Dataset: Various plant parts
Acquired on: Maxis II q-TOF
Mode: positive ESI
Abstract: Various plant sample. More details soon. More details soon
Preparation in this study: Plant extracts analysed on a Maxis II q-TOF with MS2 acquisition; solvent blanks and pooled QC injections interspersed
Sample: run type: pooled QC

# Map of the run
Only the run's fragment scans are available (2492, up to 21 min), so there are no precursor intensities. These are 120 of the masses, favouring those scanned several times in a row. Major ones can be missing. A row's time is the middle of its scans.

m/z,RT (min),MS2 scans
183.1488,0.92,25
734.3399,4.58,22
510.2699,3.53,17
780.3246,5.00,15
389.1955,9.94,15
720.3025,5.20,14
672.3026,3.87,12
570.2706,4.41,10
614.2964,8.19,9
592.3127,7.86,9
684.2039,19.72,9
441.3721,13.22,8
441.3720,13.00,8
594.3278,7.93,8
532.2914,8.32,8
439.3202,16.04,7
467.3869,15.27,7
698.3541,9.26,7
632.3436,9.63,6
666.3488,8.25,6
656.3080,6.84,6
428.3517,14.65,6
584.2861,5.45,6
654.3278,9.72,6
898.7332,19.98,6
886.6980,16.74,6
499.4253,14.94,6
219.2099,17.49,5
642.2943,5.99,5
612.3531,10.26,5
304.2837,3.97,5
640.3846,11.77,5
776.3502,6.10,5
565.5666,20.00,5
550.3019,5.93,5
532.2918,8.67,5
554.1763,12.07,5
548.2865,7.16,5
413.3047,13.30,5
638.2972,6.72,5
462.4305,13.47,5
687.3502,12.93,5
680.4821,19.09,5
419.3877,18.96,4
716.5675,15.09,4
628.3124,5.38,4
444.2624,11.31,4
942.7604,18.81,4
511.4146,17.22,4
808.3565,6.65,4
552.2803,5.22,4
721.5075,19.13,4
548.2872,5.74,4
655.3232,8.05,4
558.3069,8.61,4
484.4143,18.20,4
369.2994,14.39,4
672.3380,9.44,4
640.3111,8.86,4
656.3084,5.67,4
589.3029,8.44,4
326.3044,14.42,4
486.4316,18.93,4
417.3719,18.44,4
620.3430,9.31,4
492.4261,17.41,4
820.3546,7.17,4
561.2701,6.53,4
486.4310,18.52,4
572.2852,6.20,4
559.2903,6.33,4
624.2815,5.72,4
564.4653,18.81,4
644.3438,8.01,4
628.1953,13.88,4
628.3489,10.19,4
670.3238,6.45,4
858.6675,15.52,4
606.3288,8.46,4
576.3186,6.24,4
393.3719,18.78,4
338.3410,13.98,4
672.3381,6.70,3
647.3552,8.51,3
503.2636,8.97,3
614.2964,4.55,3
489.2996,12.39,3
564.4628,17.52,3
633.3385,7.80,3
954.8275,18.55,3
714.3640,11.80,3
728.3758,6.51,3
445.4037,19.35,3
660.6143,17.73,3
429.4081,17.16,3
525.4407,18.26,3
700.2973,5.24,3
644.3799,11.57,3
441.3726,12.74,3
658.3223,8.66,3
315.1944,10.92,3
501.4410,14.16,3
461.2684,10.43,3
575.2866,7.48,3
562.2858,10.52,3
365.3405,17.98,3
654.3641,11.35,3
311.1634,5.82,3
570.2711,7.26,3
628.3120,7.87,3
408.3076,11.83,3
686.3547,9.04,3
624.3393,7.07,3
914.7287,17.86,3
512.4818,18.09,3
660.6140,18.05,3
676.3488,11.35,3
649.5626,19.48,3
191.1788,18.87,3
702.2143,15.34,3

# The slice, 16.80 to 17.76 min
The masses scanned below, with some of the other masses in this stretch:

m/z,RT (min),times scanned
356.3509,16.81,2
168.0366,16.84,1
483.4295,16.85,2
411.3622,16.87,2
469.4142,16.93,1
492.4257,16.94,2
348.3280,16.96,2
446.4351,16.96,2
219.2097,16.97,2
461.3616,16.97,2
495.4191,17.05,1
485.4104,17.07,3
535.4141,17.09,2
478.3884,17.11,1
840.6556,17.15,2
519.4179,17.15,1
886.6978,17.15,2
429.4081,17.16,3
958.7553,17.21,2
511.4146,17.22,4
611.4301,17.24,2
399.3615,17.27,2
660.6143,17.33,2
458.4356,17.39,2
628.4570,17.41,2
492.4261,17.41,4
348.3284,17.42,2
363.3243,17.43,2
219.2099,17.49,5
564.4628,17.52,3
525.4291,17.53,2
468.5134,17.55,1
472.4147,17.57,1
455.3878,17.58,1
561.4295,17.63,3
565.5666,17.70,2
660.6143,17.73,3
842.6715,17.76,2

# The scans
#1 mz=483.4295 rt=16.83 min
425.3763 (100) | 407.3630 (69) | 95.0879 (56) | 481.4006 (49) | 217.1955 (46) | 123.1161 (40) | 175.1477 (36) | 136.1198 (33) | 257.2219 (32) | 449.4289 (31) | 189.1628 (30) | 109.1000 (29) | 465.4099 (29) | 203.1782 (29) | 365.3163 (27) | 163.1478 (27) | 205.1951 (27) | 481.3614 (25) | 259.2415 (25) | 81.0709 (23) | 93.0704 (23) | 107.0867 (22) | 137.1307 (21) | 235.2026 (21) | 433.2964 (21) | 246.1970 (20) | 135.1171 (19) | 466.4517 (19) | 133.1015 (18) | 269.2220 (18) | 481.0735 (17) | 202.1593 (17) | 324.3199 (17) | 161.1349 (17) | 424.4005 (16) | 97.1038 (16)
Tentative composition C32H55N2O+. Another ion of the same compound would help confirm this. Estimated probability 0.70.
Peak assignments:
81.0709 C6H9+
93.0704 C7H9+
107.0867 C8H11+
109.1000 C8H13+
123.1161 C9H15+
133.1015 C10H13+
135.1171 C10H15+
137.1307 C10H17+
163.1478 C12H19+
175.1477 C13H19+
189.1628 C14H21+
202.1593 C14H20N+
203.1782 C15H23+
205.1951 C15H25+
217.1955 C16H25+
235.2026 C16H27O+
259.2415 C19H31+
365.3163 C27H41+
407.3630 C30H47+ (C2H8N2O lost)
425.3763 C30H49O+ (C2H6N2 lost)

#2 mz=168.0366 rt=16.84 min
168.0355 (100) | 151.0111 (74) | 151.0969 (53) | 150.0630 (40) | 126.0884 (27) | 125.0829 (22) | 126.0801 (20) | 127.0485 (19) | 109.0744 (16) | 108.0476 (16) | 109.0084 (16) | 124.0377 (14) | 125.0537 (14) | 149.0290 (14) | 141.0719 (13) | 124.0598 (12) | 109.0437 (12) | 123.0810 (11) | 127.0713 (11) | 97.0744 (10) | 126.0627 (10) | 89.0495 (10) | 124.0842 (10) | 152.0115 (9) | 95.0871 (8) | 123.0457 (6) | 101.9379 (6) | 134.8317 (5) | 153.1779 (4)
Neutral losses: NH3 to 151.0111.

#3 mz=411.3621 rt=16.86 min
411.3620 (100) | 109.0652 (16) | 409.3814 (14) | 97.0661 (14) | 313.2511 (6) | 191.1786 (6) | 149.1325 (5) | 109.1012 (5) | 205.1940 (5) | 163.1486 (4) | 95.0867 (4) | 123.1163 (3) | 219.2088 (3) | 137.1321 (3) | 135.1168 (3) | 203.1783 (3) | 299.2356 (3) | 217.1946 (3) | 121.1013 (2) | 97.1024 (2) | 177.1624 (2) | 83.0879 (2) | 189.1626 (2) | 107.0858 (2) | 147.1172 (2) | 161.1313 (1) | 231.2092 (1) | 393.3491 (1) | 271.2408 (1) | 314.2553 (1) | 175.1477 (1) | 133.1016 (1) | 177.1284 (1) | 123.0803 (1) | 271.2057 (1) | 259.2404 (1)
Ion C29H47O+, likely [M+H]+ of C29H46O; structure open. Estimated probability 0.99. Likely class: Steroids and steroid derivatives.
Peak assignments:
95.0867 C7H11+
97.0661 C6H9O+
97.1024 C7H13+
107.0858 C8H11+
109.0652 C7H9O+
109.1012 C8H13+
121.1013 C9H13+
123.0803 C8H11O+
123.1163 C9H15+
133.1016 C10H13+
135.1168 C10H15+
137.1321 C10H17+
147.1172 C11H15+
149.1325 C11H17+
161.1313 C12H17+
163.1486 C12H19+
175.1477 C13H19+
177.1284 C12H17O+
177.1624 C13H21+
189.1626 C14H21+
191.1786 C14H23+
203.1783 C15H23+
205.1940 C15H25+
217.1946 C16H25+
219.2088 C16H27+
231.2092 C17H27+
259.2404 C19H31+
271.2057 C19H27O+
271.2408 C20H31+
299.2356 C21H31O+
313.2511 C22H33O+ (C7H14 lost)
393.3491 C29H45+ (H2O lost)
411.3620 precursor

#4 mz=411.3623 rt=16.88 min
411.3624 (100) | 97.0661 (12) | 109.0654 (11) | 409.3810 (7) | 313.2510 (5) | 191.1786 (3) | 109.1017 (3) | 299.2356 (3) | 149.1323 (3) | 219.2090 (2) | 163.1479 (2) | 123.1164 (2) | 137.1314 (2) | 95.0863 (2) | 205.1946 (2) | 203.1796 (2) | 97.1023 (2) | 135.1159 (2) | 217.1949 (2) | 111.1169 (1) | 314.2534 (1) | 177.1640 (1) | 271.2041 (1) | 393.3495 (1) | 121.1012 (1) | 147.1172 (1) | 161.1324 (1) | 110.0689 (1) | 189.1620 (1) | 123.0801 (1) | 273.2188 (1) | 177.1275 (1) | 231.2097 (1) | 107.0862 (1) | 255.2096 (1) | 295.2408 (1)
Ion C29H47O+, likely [M+H]+ of C29H46O; structure open. Estimated probability 0.92. Likely class: Steroids and steroid derivatives.
Chance of each structure for C29H46O [M+H]+:
Stigmasta-4,22-dien-3-one, CCC(C=CC(C)C1CCC2C3CCC4=CC(=O)CCC4(C)C3CCC12C)C(C)C, p=0.21
C=C(CCC(C)C1CCC2C3CCC4=CC(=O)CCC4(C)C3CCC12C)C(C)CC, p=0.03
other, p=0.76
Peak assignments:
95.0863 C7H11+
97.0661 C6H9O+
97.1023 C7H13+
107.0862 C8H11+
109.0654 C7H9O+
109.1017 C8H13+
111.1169 C8H15+
121.1012 C9H13+
123.0801 C8H11O+
123.1164 C9H15+
135.1159 C10H15+
137.1314 C10H17+
147.1172 C11H15+
149.1323 C11H17+
161.1324 C12H17+
163.1479 C12H19+
177.1275 C12H17O+
177.1640 C13H21+
189.1620 C14H21+
191.1786 C14H23+
203.1796 C15H23+
205.1946 C15H25+
217.1949 C16H25+
219.2090 C16H27+
231.2097 C17H27+
255.2096 C19H27+
271.2041 C19H27O+
273.2188 C19H29O+
295.2408 C22H31+
299.2356 C21H31O+
313.2510 C22H33O+ (C7H14 lost)
393.3495 C29H45+ (H2O lost)
411.3624 precursor

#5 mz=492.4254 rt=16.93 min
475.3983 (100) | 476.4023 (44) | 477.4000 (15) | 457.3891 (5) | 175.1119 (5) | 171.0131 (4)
Tentative formulas, best first: C27H58NO6+ 0.86. Under C27H58NO6+: assigned product ions: 475.3983 C27H55O6+, 457.3891 C27H53O5+, 175.1119 C12H15O+. Neutral losses: NH3 to 475.3983.

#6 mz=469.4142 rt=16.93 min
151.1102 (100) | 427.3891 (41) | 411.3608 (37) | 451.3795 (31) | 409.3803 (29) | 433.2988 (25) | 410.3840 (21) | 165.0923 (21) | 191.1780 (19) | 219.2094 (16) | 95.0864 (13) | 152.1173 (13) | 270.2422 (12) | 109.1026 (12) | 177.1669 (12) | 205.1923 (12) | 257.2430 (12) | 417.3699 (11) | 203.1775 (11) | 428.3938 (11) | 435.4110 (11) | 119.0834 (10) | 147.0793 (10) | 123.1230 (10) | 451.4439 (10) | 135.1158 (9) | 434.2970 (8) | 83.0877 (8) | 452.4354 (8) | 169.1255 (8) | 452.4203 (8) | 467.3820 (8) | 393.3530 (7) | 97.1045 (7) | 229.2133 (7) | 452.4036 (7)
Tentative formulas, best first: C31H53N2O+ 0.44. Fragments with one fitting formula: 109.1026 C8H13+, 95.0864 C7H11+.

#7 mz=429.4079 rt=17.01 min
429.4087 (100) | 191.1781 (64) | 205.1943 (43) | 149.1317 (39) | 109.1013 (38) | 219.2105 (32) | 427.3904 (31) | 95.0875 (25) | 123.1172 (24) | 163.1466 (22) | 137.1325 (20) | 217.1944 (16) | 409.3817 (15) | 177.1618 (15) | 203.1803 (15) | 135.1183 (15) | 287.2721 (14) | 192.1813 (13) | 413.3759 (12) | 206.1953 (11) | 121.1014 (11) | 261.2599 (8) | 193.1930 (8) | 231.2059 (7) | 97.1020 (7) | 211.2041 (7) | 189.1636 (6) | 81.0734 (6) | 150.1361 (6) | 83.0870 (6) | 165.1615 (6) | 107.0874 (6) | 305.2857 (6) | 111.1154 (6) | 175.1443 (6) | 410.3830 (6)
Ion formula C30H53O+; adduct and structure open. Estimated probability 0.99.
Peak assignments:
83.0870 C6H11+
97.1020 C7H13+
109.1013 C8H13+
111.1154 C8H15+
121.1014 C9H13+
123.1172 C9H15+
135.1183 C10H15+
137.1325 C10H17+
149.1317 C11H17+
163.1466 C12H19+
165.1615 C12H21+
177.1618 C13H21+
189.1636 C14H21+
191.1781 C14H23+
193.1930 C14H25+
203.1803 C15H23+
205.1943 C15H25+
211.2041 C14H27O+
217.1944 C16H25+
219.2105 C16H27+
261.2599 C19H33+
287.2721 C21H35+
305.2857 C21H37O+
413.3759 C29H49O+ (CH4 lost)
429.4087 precursor

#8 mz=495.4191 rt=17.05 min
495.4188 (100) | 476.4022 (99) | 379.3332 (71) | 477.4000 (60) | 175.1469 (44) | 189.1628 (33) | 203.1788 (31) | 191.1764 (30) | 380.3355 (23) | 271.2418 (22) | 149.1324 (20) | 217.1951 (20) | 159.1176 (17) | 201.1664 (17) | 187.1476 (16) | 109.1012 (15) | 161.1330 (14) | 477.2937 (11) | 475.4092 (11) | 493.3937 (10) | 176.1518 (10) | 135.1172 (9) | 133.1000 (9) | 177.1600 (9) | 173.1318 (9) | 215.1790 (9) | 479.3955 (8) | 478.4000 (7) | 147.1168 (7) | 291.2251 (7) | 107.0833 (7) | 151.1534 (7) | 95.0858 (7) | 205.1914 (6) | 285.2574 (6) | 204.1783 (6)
Tentative composition C34H55O2+. Estimated probability 0.80.
Peak assignments:
95.0858 C7H11+
109.1012 C8H13+
133.1000 C10H13+
135.1172 C10H15+
147.1168 C11H15+
149.1324 C11H17+
159.1176 C12H15+
161.1330 C12H17+
173.1318 C13H17+
175.1469 C13H19+
187.1476 C14H19+
189.1628 C14H21+
203.1788 C15H23+
215.1790 C16H23+
217.1951 C16H25+
271.2418 C20H31+
285.2574 C21H33+
379.3332 C28H43+
495.4188 precursor

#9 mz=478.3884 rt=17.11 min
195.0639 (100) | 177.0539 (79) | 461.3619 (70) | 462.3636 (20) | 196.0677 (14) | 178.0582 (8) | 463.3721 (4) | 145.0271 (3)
Ion C29H52NO4+, likely [M+NH4]+ of C29H48O4; structure open. Estimated probability 0.99.
Chance of each structure for C29H48O4 [M+NH4]+:
nonadecyl (E)-3-(4-hydroxy-3-methoxyphenyl)prop-2-enoate, CCCCCCCCCCCCCCCCCCCOC(=O)C=Cc1ccc(O)c(OC)c1, p=0.43
other, p=0.57
Peak assignments:
177.0539 C10H9O3+
195.0639 C10H11O4+
461.3619 C29H49O4+ (NH3 lost)

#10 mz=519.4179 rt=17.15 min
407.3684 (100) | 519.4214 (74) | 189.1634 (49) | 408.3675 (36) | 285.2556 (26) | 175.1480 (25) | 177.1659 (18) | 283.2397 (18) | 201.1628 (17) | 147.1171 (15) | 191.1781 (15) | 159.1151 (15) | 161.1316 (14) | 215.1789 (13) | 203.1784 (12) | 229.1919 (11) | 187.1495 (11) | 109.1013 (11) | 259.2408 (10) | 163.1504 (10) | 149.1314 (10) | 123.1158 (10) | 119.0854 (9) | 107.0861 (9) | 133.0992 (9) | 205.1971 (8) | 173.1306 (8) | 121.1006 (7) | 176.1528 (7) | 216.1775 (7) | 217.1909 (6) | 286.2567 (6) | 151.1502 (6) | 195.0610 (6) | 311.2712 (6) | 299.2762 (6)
Tentative formulas, best first: C31H55N2O4+ 0.21. Fragments with one fitting formula: 107.0861 C8H11+.

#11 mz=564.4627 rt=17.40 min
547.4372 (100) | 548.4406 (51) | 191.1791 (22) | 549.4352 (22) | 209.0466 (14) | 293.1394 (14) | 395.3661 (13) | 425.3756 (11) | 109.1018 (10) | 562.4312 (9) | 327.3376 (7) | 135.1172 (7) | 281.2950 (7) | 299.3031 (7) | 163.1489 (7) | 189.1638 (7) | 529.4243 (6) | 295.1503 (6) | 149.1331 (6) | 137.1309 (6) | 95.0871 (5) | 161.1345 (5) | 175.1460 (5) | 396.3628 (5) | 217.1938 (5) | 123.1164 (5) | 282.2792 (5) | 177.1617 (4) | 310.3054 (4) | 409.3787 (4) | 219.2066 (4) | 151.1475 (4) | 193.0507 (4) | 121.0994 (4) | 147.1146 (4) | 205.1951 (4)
Neutral losses: NH3 to 547.4372. Fragments with one fitting formula: 163.1489 C12H19+, 149.1331 C11H17+, 135.1172 C10H15+, 109.1018 C8H13+, 95.0871 C7H11+.

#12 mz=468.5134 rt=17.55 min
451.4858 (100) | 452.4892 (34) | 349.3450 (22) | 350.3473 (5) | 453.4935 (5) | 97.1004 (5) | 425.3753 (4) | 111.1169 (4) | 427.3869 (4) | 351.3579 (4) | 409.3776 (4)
Tentative formulas, best first: C31H66NO+ 0.84. Top candidate: [M+H]+ of C31H65NO. Under C31H66NO+: assigned product ions: 451.4858 C31H63O+, 111.1169 C8H15+, 97.1004 C7H13+. Neutral losses: NH3 to 451.4858.

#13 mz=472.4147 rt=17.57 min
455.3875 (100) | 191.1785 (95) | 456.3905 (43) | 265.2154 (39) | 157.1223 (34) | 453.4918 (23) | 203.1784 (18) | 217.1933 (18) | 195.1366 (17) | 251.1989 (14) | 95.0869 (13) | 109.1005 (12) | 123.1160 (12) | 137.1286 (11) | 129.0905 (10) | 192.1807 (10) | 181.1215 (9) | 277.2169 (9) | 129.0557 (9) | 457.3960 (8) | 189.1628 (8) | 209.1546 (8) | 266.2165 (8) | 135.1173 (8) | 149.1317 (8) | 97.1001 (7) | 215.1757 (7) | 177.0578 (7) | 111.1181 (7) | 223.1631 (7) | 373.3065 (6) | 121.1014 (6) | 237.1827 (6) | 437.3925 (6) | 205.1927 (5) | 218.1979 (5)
Tentative composition C31H54NO2+. Estimated probability 0.52.
Peak assignments:
95.0869 C7H11+
97.1001 C7H13+
109.1005 C8H13+
111.1181 C8H15+
121.1014 C9H13+
123.1160 C9H15+
129.0905 C7H13O2+
135.1173 C10H15+
149.1317 C11H17+
157.1223 C9H17O2+
181.1215 C11H17O2+
189.1628 C14H21+
191.1785 C14H23+
195.1366 C12H19O2+
203.1784 C15H23+
205.1927 C15H25+
209.1546 C13H21O2+
217.1933 C16H25+
237.1827 C15H25O2+
251.1989 C16H27O2+
265.2154 C17H29O2+
277.2169 C18H29O2+
373.3065 C25H41O2+ (C6H13N lost)
455.3875 C31H51O2+ (NH3 lost)

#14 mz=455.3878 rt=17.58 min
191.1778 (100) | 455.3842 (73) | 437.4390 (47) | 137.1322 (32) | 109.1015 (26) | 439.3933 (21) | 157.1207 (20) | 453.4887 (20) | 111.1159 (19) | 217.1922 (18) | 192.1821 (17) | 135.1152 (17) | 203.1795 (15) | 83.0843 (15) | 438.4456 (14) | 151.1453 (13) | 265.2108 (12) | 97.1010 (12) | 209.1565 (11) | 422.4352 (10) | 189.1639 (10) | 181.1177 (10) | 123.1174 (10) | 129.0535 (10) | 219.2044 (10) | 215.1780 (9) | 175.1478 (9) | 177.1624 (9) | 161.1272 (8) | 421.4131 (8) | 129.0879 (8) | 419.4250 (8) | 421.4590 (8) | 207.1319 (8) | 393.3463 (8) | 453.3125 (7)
Ion formula C31H51O2+; adduct and structure open. Estimated probability 0.93.
Chance of each structure for C31H50O2 [M+H]+:
CC(=O)C12CCC(C)C(C)C1C1=CCC3C4(C)CCC(O)C(C)(C)C4CCC3(C)C1(C)CC2, p=0.32
other, p=0.68
Peak assignments:
83.0843 C6H11+
97.1010 C7H13+
109.1015 C8H13+
111.1159 C8H15+
123.1174 C9H15+
135.1152 C10H15+
137.1322 C10H17+
157.1207 C9H17O2+
175.1478 C13H19+
177.1624 C13H21+
189.1639 C14H21+
191.1778 C14H23+
203.1795 C15H23+
215.1780 C16H23+
217.1922 C16H25+
393.3463 C29H45+ (C2H6O2 lost)
455.3842 precursor

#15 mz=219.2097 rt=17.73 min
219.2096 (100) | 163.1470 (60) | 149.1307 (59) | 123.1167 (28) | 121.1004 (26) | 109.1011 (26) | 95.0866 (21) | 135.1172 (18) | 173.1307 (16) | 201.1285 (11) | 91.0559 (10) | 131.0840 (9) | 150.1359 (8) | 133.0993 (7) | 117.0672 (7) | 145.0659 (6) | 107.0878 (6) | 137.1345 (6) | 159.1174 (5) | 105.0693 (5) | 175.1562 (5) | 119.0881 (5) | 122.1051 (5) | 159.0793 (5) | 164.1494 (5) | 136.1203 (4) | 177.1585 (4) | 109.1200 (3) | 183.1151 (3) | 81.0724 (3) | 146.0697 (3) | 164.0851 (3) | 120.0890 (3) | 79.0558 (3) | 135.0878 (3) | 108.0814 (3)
Ion formula C16H27+; adduct and structure open. Estimated probability 1.00.
Peak assignments:
79.0558 C6H7+
91.0559 C7H7+
95.0866 C7H11+
105.0693 C8H9+
109.1011 C8H13+
121.1004 C9H13+ (C7H14 lost)
123.1167 C9H15+ (C7H12 lost)
133.0993 C10H13+ (C6H14 lost)
135.1172 C10H15+ (C6H12 lost)
149.1307 C11H17+ (C5H10 lost)
163.1470 C12H19+ (C4H8 lost)
219.2096 precursor

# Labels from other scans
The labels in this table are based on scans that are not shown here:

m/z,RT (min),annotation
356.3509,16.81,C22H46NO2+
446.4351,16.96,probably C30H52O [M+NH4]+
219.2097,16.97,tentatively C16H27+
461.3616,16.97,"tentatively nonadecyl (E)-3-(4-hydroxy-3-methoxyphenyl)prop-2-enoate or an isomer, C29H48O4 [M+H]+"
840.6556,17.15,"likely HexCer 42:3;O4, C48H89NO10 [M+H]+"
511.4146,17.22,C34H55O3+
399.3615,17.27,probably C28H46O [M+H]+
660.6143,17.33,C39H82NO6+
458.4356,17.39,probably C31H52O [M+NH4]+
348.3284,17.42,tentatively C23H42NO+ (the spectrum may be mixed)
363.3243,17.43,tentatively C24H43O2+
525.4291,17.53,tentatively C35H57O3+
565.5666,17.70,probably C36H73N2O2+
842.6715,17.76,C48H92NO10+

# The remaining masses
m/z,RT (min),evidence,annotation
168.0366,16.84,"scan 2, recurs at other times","no label (perhaps background, or a peak's tail)"
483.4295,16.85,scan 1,tentatively C32H55N2O+
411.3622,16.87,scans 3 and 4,probably C29H46O [M+H]+
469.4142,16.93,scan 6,no label
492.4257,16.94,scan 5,no label
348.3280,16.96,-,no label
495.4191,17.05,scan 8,tentatively C34H55O2+
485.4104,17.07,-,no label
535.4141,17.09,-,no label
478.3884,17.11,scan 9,probably C29H48O4 [M+NH4]+
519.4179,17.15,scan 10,no label
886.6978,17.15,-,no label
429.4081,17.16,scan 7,C30H53O+
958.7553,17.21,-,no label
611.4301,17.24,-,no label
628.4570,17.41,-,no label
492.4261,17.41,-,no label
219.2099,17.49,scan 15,C16H27+
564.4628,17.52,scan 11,no label
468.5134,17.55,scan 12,no label
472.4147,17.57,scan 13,tentatively C31H54NO2+
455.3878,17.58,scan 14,C31H51O2+
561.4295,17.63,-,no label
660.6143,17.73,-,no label